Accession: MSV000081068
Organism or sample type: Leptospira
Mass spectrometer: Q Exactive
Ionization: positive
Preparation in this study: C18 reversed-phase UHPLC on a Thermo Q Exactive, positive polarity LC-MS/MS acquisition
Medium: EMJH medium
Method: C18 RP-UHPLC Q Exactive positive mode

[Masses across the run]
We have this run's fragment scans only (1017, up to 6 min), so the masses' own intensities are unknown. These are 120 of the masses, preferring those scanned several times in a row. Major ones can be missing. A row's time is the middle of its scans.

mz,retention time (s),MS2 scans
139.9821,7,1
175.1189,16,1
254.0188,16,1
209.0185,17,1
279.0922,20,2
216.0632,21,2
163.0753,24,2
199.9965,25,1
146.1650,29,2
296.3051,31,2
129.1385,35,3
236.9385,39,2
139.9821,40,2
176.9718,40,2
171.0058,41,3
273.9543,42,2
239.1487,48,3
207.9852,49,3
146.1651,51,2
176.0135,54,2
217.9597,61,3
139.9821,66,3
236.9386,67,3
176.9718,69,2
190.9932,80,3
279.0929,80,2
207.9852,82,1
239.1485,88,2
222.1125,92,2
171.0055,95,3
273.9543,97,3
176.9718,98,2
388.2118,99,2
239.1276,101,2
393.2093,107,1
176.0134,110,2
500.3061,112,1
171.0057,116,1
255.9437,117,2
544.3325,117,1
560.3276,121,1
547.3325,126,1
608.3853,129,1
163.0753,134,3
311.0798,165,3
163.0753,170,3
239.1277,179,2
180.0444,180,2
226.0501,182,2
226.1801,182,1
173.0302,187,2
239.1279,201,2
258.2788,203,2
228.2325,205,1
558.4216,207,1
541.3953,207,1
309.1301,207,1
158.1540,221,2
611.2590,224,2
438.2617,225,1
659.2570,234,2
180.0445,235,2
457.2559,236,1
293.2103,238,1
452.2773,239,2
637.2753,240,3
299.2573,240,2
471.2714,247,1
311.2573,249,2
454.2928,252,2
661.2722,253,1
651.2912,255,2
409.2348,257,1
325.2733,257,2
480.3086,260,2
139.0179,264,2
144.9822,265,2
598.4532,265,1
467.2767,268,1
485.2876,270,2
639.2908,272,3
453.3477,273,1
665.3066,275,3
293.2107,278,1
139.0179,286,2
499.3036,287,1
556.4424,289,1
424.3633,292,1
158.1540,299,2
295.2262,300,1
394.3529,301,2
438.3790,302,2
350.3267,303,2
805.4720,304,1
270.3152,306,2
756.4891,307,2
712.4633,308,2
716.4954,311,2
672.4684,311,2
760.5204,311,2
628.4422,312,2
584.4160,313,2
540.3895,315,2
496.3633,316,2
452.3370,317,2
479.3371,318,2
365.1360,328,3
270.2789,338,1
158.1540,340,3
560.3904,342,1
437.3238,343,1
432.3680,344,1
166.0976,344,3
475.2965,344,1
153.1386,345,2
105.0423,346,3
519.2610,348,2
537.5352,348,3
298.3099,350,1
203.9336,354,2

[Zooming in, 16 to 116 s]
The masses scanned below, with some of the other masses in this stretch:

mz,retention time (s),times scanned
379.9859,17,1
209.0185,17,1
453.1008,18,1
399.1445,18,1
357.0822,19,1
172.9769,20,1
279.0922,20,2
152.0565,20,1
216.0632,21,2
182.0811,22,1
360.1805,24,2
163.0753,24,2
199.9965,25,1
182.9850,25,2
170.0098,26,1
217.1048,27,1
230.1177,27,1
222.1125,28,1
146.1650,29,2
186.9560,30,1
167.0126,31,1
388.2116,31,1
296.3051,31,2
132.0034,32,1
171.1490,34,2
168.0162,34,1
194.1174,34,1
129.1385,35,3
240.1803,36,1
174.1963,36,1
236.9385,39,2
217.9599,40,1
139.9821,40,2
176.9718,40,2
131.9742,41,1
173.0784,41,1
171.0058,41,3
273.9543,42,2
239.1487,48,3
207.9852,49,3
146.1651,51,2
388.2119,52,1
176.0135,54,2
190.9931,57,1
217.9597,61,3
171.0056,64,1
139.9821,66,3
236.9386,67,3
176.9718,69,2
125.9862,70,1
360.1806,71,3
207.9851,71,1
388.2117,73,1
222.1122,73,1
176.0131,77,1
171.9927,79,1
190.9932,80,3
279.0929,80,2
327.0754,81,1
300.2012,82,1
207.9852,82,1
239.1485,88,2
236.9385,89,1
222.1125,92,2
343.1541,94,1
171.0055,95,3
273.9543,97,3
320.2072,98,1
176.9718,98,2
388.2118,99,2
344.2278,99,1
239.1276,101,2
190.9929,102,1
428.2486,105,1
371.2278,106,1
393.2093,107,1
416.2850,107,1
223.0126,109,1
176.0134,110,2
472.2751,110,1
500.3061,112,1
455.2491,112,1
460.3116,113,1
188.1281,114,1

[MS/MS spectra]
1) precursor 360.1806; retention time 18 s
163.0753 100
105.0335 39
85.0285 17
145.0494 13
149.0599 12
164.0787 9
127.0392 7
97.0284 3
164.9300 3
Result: The ion is C20H26NO5+. Likely class: Benzene and substituted derivatives.
Fragment ions: 85.0285 = C4H5O2+; 105.0335 = C7H5O+; 127.0392 = C6H7O3+; 145.0494 = C6H9O4+; 149.0599 = C9H9O2+; 163.0753 = C10H11O2+

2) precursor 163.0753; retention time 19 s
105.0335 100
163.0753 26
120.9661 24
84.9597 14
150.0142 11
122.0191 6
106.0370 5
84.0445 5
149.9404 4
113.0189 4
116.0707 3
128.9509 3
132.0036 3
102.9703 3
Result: The ion is C10H11O2+. Possibly formed in the source.
Fragment ions: 105.0335 = C7H5O+ (C3H6O lost); 163.0753 = C10H11O2+ (precursor)

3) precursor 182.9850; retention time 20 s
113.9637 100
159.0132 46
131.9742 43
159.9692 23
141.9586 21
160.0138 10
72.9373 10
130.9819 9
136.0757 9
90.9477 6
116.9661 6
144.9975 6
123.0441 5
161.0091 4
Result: Reads as iron adduct ion (FeC5H7N2O2+).

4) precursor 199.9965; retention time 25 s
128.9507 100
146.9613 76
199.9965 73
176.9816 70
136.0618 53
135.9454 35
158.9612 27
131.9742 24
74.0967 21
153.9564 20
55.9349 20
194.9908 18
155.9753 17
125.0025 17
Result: Reads as inorganic or metal-containing ion.

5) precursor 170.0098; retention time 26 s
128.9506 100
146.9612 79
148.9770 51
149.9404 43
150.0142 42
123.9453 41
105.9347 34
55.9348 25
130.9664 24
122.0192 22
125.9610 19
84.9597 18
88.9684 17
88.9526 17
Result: Reads as inorganic or metal-containing ion.

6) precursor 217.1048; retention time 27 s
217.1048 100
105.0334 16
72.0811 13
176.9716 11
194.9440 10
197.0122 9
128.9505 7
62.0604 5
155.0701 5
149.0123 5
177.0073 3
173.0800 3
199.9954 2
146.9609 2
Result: Small ions: 72.0811 C4H10N+, 62.0604 C2H8NO+.

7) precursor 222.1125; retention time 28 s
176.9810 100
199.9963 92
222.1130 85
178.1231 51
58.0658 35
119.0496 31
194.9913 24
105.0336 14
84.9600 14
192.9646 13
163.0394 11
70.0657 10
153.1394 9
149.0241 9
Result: Ion formula probably C12H16NO3+. Some main peaks are unassigned, so the spectrum may be mixed.

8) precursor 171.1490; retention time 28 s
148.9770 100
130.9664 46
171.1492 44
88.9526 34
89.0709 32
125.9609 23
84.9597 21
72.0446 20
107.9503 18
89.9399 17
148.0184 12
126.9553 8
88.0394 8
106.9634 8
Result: Ion formula probably C9H19N2O+. Some main peaks are unassigned, so the spectrum may be mixed.

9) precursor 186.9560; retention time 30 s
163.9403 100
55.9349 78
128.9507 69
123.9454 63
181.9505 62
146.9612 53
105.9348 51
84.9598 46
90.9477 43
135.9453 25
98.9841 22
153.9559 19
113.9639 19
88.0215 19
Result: Reads as inorganic or metal-containing ion.

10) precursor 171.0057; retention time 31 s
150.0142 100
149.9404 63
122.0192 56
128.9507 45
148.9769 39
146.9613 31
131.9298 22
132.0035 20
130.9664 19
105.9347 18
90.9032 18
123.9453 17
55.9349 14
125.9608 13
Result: Reads as inorganic or metal-containing ion.

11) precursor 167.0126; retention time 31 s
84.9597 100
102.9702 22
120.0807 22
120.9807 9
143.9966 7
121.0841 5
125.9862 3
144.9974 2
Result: Reads as calcium adduct ion (CaC5H7N2O2+).

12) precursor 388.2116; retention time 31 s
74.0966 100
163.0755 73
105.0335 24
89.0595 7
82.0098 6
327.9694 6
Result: The ion is C22H30NO5+.
Fragment ions: 74.0966 = C4H12N+; 105.0335 = C7H5O+; 163.0755 = C10H11O2+

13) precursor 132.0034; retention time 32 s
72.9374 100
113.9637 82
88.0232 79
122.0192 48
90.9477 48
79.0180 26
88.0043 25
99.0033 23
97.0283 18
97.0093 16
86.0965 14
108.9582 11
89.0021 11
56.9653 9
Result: Unassigned.

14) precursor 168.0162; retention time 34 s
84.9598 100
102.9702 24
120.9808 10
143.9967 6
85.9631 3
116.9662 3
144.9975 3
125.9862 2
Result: Reads as inorganic or metal-containing ion.

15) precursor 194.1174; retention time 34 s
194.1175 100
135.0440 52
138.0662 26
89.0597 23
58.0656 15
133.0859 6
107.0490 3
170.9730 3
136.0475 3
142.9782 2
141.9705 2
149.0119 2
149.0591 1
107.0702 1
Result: The ion is C11H16NO2+. A better scan would help confirm this.
Structure candidates, most likely first: (4-carboxyphenyl)methyl-trimethylazanium, C[N+](C)(C)Cc1ccc(C(=O)O)cc1 as [M]+ (0.22); (3-carboxyphenyl)methyl-trimethylazanium, C[N+](C)(C)Cc1cccc(C(=O)O)c1 as [M]+ (0.17); 1,3-Benzodioxolylbutanamine, CCC(N)Cc1ccc2c(c1)OCO2 as [M+H]+ (0.05); not listed (0.56)
Fragment ions: 58.0656 = C3H8N+; 107.0490 = C7H7O+ (C4H9NO lost); 135.0440 = C8H7O2+ (C3H9N lost); 194.1175 = C11H16NO2+ (precursor)

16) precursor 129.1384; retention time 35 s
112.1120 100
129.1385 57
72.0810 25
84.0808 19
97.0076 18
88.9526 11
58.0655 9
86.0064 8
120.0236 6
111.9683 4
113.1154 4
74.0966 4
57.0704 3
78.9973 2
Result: Likely formula C7H16N2 ([M+H]+, ion C7H17N2+).
Structure candidates for C7H16N2 [M+H]+, most likely first: 3-pyrrolidin-1-ylpropan-1-amine, NCCCN1CCCC1 (0.22); not listed (0.78)
Fragment ions: 58.0655 = C3H8N+ (C4H9N lost); 72.0810 = C4H10N+ (C3H7N lost); 84.0808 = C5H10N+ (C2H7N lost); 112.1120 = C7H14N+ (NH3 lost); 129.1385 = C7H17N2+ (precursor)

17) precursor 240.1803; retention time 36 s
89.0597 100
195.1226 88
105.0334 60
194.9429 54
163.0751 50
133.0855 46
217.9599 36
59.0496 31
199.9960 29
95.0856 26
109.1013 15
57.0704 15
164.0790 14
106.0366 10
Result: Ion formula probably C10H26NO5+. A better scan would help confirm this.

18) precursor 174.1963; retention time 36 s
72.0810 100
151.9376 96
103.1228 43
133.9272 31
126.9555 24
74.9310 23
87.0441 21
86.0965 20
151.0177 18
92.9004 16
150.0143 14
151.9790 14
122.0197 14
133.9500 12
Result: Likely formula C9H23N3 ([M+H]+, ion C9H24N3+). Some main peaks are unassigned, so the spectrum may be mixed.

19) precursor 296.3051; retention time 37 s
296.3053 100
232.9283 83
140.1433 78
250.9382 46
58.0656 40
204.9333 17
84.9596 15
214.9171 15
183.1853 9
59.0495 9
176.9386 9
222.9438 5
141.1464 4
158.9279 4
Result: Small ions: 140.1433 C9H18N+, 59.0495 C3H7O+, 58.0656 C3H8N+.

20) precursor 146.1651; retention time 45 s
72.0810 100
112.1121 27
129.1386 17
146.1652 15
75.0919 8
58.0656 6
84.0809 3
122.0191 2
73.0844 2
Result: Level 2: spermidine | C7H19N3 | [M+H]+ | C(CN)CCNCCCN No standard was run, so an isomer is possible. (Organic nitrogen compounds / Organonitrogen compounds).
Fragment ions: 58.0656 = C3H8N+ (C4H12N2 lost); 72.0810 = C4H10N+ (*CCCCN); 75.0919 = C3H11N2+ (C4H9N lost); 129.1386 = C7H17N2+ (NH3 lost); 146.1652 = C7H20N3+ (precursor)

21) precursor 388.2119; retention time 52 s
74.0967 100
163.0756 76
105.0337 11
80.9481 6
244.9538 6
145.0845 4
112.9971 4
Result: The ion is C22H30NO5+.
Fragment ions: 74.0967 = C4H12N+; 105.0337 = C7H5O+; 163.0756 = C10H11O2+

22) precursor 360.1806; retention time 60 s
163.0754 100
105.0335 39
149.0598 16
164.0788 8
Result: The ion is C20H26NO5+. Likely class: Benzene and substituted derivatives.
Fragment ions: 105.0335 = C7H5O+; 149.0598 = C9H9O2+; 163.0754 = C10H11O2+

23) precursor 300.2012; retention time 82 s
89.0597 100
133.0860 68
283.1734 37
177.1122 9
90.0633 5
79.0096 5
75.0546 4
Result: C12H26O7, seen as [M+NH4]+; assigned to Hexaethylene glycol, OCCOCCOCCOCCOCCOCCO. Likely class: Organooxygen compounds.
Structure candidates for C12H26O7 [M+NH4]+, most likely first: Hexaethylene glycol, OCCOCCOCCOCCOCCOCCO (0.94); not listed (0.06)
Fragment ions: 89.0597 = C4H9O2+ (*CCOCCO); 133.0860 = C6H13O3+ (*CCOCCOCCO)

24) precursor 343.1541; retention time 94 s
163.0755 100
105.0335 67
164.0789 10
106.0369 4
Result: Likely Di(propylene glycol) dibenzoate, CC(COCC(C)OC(=O)c1ccccc1)OC(=O)c1ccccc1 or a close isomer (C20H22O5, [M+H]+). Likely class: Benzene and substituted derivatives.
Structure candidates for C20H22O5 [M+H]+, most likely first: Di(propylene glycol) dibenzoate, CC(COCC(C)OC(=O)c1ccccc1)OC(=O)c1ccccc1 (0.31); 2-(2-benzoyloxypropoxy)propyl benzoate, CC(COC(=O)c1ccccc1)OCC(C)OC(=O)c1ccccc1 (0.11); 3-(3-benzoyloxypropoxy)propyl benzoate, O=C(OCCCOCCCOC(=O)c1ccccc1)c1ccccc1 (0.10); 2-(1-benzoyloxypropan-2-yloxy)propyl benzoate, CC(COC(=O)c1ccccc1)OC(C)COC(=O)c1ccccc1 (0.09); not listed (0.39)
Fragment ions: 105.0335 = C7H5O+; 163.0755 = C10H11O2+

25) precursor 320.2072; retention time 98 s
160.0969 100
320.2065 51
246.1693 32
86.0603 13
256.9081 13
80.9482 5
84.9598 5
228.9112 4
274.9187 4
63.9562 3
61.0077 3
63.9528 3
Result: Formula candidates: C15H30NO6+ 0.62. Under C15H30NO6+: fragments: 246.1693 C12H24NO4+, 160.0969 C7H14NO3+, 86.0603 C4H8NO+.

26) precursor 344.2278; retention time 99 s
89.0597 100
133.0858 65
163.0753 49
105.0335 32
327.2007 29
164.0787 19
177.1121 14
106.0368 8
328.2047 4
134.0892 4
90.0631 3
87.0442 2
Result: Likely heptaethylene glycol, OCCOCCOCCOCCOCCOCCOCCO (C14H30O8, [M+NH4]+). Likely class: Organooxygen compounds.
Structure candidates for C14H30O8 [M+NH4]+, most likely first: heptaethylene glycol, OCCOCCOCCOCCOCCOCCOCCO (0.89); not listed (0.11)
Fragment ions: 89.0597 = C4H9O2+ (*CCOCCO); 105.0335 = C7H5O+; 133.0858 = C6H13O3+ (*CCOCCOCCO); 163.0753 = C10H11O2+; 177.1121 = C8H17O4+ (*CCOCCOCCOCCO); 327.2007 = C14H31O8+ (NH3 lost)

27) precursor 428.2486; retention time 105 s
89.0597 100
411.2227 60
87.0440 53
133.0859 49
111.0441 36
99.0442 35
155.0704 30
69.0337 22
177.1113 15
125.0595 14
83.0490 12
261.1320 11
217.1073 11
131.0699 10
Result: Likely formula C18H34O10 ([M+NH4]+, ion C18H38NO10+).
Fragment ions: 69.0337 = C4H5O+; 83.0490 = C5H7O+; 87.0440 = C4H7O2+; 89.0597 = C4H9O2+; 99.0442 = C5H7O2+; 111.0441 = C6H7O2+; 125.0595 = C7H9O2+; 131.0699 = C6H11O3+; 133.0859 = C6H13O3+; 155.0704 = C8H11O3+; 217.1073 = C10H17O5+; 411.2227 = C18H35O10+ (NH3 lost)

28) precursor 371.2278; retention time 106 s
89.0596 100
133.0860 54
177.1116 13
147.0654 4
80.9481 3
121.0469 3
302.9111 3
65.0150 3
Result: C16H34O9, seen as [M+H]+; assigned to Octaethylene glycol, OCCOCCOCCOCCOCCOCCOCCOCCO. Likely class: Organooxygen compounds.
Structure candidates for C16H34O9 [M+H]+, most likely first: Octaethylene glycol, OCCOCCOCCOCCOCCOCCOCCOCCO (0.91); not listed (0.09)
Fragment ions: 89.0596 = C4H9O2+ (*CCOCCO); 133.0860 = C6H13O3+ (*CCOCCOCCO); 177.1116 = C8H17O4+ (*CCOCCOCCOCCO)

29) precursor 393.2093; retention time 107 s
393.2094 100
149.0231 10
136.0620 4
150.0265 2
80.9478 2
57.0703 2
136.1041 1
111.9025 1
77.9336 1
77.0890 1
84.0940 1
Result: Comes out with scan 28, and the two masses fit one molecule, C16H34O9, as [M+H]+ there and [M+Na]+ here. Likely Octaethylene glycol, OCCOCCOCCOCCOCCOCCOCCOCCO (C16H34O9, [M+Na]+). Likely class: Organooxygen compounds. Another ion of the same compound would help confirm this.
Fragment ions: 57.0703 = C4H9+; 149.0231 = C8H5O3+; 393.2094 = C16H34NaO9+ (precursor)

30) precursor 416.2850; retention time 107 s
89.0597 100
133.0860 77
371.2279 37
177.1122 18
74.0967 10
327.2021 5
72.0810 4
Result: Likely formula C18H38O9 ([M+NH4]+, ion C18H42NO9+). Likely class: Organooxygen compounds.
Structure candidates for C18H38O9 [M+NH4]+, most likely first: 3,6,9,12,15,18,21,24-octaoxahexacosan-1-ol, CCOCCOCCOCCOCCOCCOCCOCCOCCO (0.41); not listed (0.59)
Fragment ions: 89.0597 = C4H9O2+; 133.0860 = C6H13O3+; 177.1122 = C8H17O4+; 327.2021 = C14H31O8+ (C4H11NO lost); 371.2279 = C16H35O9+ (C2H7N lost)

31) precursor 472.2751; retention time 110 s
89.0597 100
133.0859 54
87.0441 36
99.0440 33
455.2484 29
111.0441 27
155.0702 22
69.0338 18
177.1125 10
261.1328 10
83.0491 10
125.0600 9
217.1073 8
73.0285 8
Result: Likely formula C20H38O11 ([M+NH4]+, ion C20H42NO11+).
Structure candidates for C20H38O11 [M+NH4]+, most likely first: OCCOCCOCCOCCOC1COC2C(OCCOCCOCCO)COC12 (in silico) (0.12); OCCOCCOCCOCCOC=COC=COCCOCCOCCOCCO (in silico) (0.03); not listed (0.85)
Fragment ions: 69.0338 = C4H5O+; 73.0285 = C3H5O2+; 83.0491 = C5H7O+; 87.0441 = C4H7O2+; 89.0597 = C4H9O2+; 99.0440 = C5H7O2+; 111.0441 = C6H7O2+; 125.0600 = C7H9O2+; 133.0859 = C6H13O3+; 155.0702 = C8H11O3+; 177.1125 = C8H17O4+; 217.1073 = C10H17O5+; 455.2484 = C20H39O11+ (NH3 lost)

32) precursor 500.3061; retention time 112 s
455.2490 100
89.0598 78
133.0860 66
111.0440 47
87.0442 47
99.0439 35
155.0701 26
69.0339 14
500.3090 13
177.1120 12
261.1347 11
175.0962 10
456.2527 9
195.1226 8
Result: Ion formula probably C22H46NO11+.
Structure candidates for C22H42O11 [M+NH4]+, most likely first: CCOCCOCCOCCOC1COC2C(OCCOCCOCCOCCO)COC12 (in silico) (0.12); not listed (0.88)
Fragment ions: 69.0339 = C4H5O+; 87.0442 = C4H7O2+; 89.0598 = C4H9O2+; 99.0439 = C5H7O2+; 111.0440 = C6H7O2+; 133.0860 = C6H13O3+; 155.0701 = C8H11O3+; 175.0962 = C8H15O4+; 177.1120 = C8H17O4+; 195.1226 = C8H19O5+; 455.2490 = C20H39O11+ (C2H7N lost); 500.3090 = C22H46NO11+ (precursor)

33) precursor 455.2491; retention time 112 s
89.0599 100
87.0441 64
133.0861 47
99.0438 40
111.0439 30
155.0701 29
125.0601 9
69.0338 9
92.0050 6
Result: Appears at about the same time as scan 31, and together they fit one molecule, C20H38O11, as [M+NH4]+ there and [M+H]+ here. The ion is then C20H39O11+.
Fragment ions: 69.0338 = C4H5O+; 87.0441 = C4H7O2+; 89.0599 = C4H9O2+; 99.0438 = C5H7O2+; 111.0439 = C6H7O2+; 125.0601 = C7H9O2+; 133.0861 = C6H13O3+; 155.0701 = C8H11O3+

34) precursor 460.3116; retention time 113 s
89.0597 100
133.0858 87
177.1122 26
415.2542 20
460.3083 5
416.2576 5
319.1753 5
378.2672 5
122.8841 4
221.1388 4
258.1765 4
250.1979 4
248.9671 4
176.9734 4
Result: [M+NH4]+ of C20H42O10; best candidate, uncertain: PEG-10EO, CCOCCOCCOCCOCCOCCOCCOCCOCCOCCO. Likely class: Organooxygen compounds.
Structure candidates for C20H42O10 [M+NH4]+, most likely first: PEG-10EO, CCOCCOCCOCCOCCOCCOCCOCCOCCOCCO (0.53); not listed (0.47)
Fragment ions: 89.0597 = C4H9O2+; 133.0858 = C6H13O3+; 177.1122 = C8H17O4+; 221.1388 = C10H21O5+; 415.2542 = C18H39O10+ (C2H7N lost); 460.3083 = C20H46NO10+ (precursor)

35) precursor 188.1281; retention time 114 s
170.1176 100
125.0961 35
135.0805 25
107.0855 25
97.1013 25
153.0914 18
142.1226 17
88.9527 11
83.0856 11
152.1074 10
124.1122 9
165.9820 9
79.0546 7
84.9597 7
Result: [M+H]+ of C9H17NO3; best candidate, uncertain: 9-amino-9-oxononanoic acid, NC(=O)CCCCCCCC(=O)O. Likely class: Fatty Acyls.
Structure candidates for C9H17NO3 [M+H]+, most likely first: 9-amino-9-oxononanoic acid, NC(=O)CCCCCCCC(=O)O (0.51); 8-amino-7-oxononanoic acid, CC(N)C(=O)CCCCCC(=O)O (0.07); 8-amino-2-methyl-8-oxooctanoic acid, CC(CCCCCC(N)=O)C(=O)O (0.05); not listed (0.37)
Fragment ions: 79.0546 = C6H7+; 83.0856 = C6H11+; 97.1013 = C7H13+ (C2H5NO3 lost); 107.0855 = C8H11+; 124.1122 = C8H14N+ (CH2O2 + H2O lost); 125.0961 = C8H13O+ (CH5NO2 lost); 135.0805 = C9H11O+ (2 H2O + NH3 lost); 142.1226 = C8H16NO+ (CH2O2 lost); 152.1074 = C9H14NO+ (2 H2O lost); 153.0914 = C9H13O2+ (H2O + NH3 lost); 170.1176 = C9H16NO2+ (H2O lost)

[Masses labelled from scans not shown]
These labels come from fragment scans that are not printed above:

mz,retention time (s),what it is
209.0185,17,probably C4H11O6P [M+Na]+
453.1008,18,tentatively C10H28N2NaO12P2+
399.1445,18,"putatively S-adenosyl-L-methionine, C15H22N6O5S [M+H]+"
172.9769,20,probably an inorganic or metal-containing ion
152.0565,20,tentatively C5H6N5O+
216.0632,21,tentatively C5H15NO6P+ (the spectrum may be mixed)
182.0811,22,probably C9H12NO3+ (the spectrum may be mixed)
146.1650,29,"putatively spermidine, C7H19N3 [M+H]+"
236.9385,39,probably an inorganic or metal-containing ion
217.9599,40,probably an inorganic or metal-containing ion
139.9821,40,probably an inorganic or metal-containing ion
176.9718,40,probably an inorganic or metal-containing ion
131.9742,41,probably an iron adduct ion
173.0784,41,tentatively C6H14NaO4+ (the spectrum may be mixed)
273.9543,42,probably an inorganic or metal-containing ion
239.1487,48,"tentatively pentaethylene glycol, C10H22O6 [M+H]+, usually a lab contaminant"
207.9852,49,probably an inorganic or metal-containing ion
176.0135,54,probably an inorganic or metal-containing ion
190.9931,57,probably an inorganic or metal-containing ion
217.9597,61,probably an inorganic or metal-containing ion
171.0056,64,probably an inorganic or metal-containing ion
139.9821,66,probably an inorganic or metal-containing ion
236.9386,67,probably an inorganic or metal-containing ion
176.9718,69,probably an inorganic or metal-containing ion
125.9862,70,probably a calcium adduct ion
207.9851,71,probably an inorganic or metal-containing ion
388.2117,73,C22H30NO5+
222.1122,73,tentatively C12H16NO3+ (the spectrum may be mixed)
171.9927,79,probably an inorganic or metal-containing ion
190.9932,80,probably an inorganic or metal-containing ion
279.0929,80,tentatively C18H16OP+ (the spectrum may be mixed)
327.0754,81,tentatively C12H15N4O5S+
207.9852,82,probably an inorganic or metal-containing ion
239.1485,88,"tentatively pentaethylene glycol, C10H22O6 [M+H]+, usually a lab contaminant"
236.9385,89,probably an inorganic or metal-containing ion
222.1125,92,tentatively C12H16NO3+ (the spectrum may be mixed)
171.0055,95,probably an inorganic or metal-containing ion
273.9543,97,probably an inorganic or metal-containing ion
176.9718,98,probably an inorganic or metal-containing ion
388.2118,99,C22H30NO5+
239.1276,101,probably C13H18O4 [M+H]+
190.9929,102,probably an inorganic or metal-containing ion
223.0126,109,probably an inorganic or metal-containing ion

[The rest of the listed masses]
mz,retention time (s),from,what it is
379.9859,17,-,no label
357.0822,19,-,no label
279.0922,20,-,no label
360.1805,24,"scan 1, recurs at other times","C20H26NO5+ (perhaps background, or a peak's tail)"
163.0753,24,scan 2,C10H11O2+
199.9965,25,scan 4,probably an inorganic or metal-containing ion
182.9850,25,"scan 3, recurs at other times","probably an iron adduct ion (perhaps background, or a peak's tail)"
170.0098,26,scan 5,probably an inorganic or metal-containing ion
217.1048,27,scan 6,no label
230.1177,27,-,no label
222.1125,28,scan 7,tentatively C12H16NO3+ (the spectrum may be mixed)
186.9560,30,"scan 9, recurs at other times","probably an inorganic or metal-containing ion (perhaps background, or a peak's tail)"
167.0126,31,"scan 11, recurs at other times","probably a calcium adduct ion (perhaps background, or a peak's tail)"
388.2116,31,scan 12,C22H30NO5+
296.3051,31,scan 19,no label
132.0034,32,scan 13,no label
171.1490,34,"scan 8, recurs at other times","tentatively C9H19N2O+ (the spectrum may be mixed) (perhaps background, or a peak's tail)"
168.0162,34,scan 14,probably an inorganic or metal-containing ion
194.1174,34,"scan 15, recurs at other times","probably C11H16NO2+ (perhaps background, or a peak's tail)"
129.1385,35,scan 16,probably C7H16N2 [M+H]+
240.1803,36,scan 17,tentatively C10H26NO5+
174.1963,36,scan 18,probably C9H23N3 [M+H]+ (the spectrum may be mixed)
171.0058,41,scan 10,probably an inorganic or metal-containing ion
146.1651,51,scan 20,"putatively spermidine, C7H19N3 [M+H]+"
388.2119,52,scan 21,C22H30NO5+
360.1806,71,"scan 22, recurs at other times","C20H26NO5+ (perhaps background, or a peak's tail)"
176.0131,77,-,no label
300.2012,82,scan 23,"Hexaethylene glycol, C12H26O7 [M+NH4]+, usually a lab contaminant"
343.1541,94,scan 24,"likely Di(propylene glycol) dibenzoate or an isomer, C20H22O5 [M+H]+, usually a lab contaminant"
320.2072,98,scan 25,no label
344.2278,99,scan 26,"likely heptaethylene glycol, C14H30O8 [M+NH4]+, usually a lab contaminant"
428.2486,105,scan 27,"probably C18H34O10 [M+NH4]+, in a PEG-type series, so probably a contaminant"
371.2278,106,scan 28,"Octaethylene glycol, C16H34O9 [M+H]+, usually a lab contaminant"
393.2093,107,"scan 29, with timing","probably [M+Na]+ of the molecule that gives 371.2278 (Octaethylene glycol), usually a lab contaminant"
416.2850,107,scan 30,probably C18H38O9 [M+NH4]+
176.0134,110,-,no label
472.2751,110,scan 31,"probably C20H38O11 [M+NH4]+, in a PEG-type series, so probably a contaminant"
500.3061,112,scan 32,"tentatively C22H46NO11+, in a PEG-type series, so probably a contaminant"
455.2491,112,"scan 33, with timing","probably [M+H]+ of the molecule that gives 472.2751 (C20H38O11), in a PEG-type series, so probably a contaminant"
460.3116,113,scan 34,"tentatively PEG-10EO, C20H42O10 [M+NH4]+, usually a lab contaminant"
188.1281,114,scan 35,"tentatively 9-amino-9-oxononanoic acid, C9H17NO3 [M+H]+"

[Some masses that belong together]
- At 106 s, 2 masses probably come from one molecule, Octaethylene glycol (C16H34O9), usually a lab contaminant: 371.2278 [M+H]+ and 393.2093 [M+Na]+.
- At 110 s, 2 masses probably come from one molecule, C20H38O11, in a PEG-type series, so probably a contaminant: 472.2751 [M+NH4]+ and 455.2491 [M+H]+.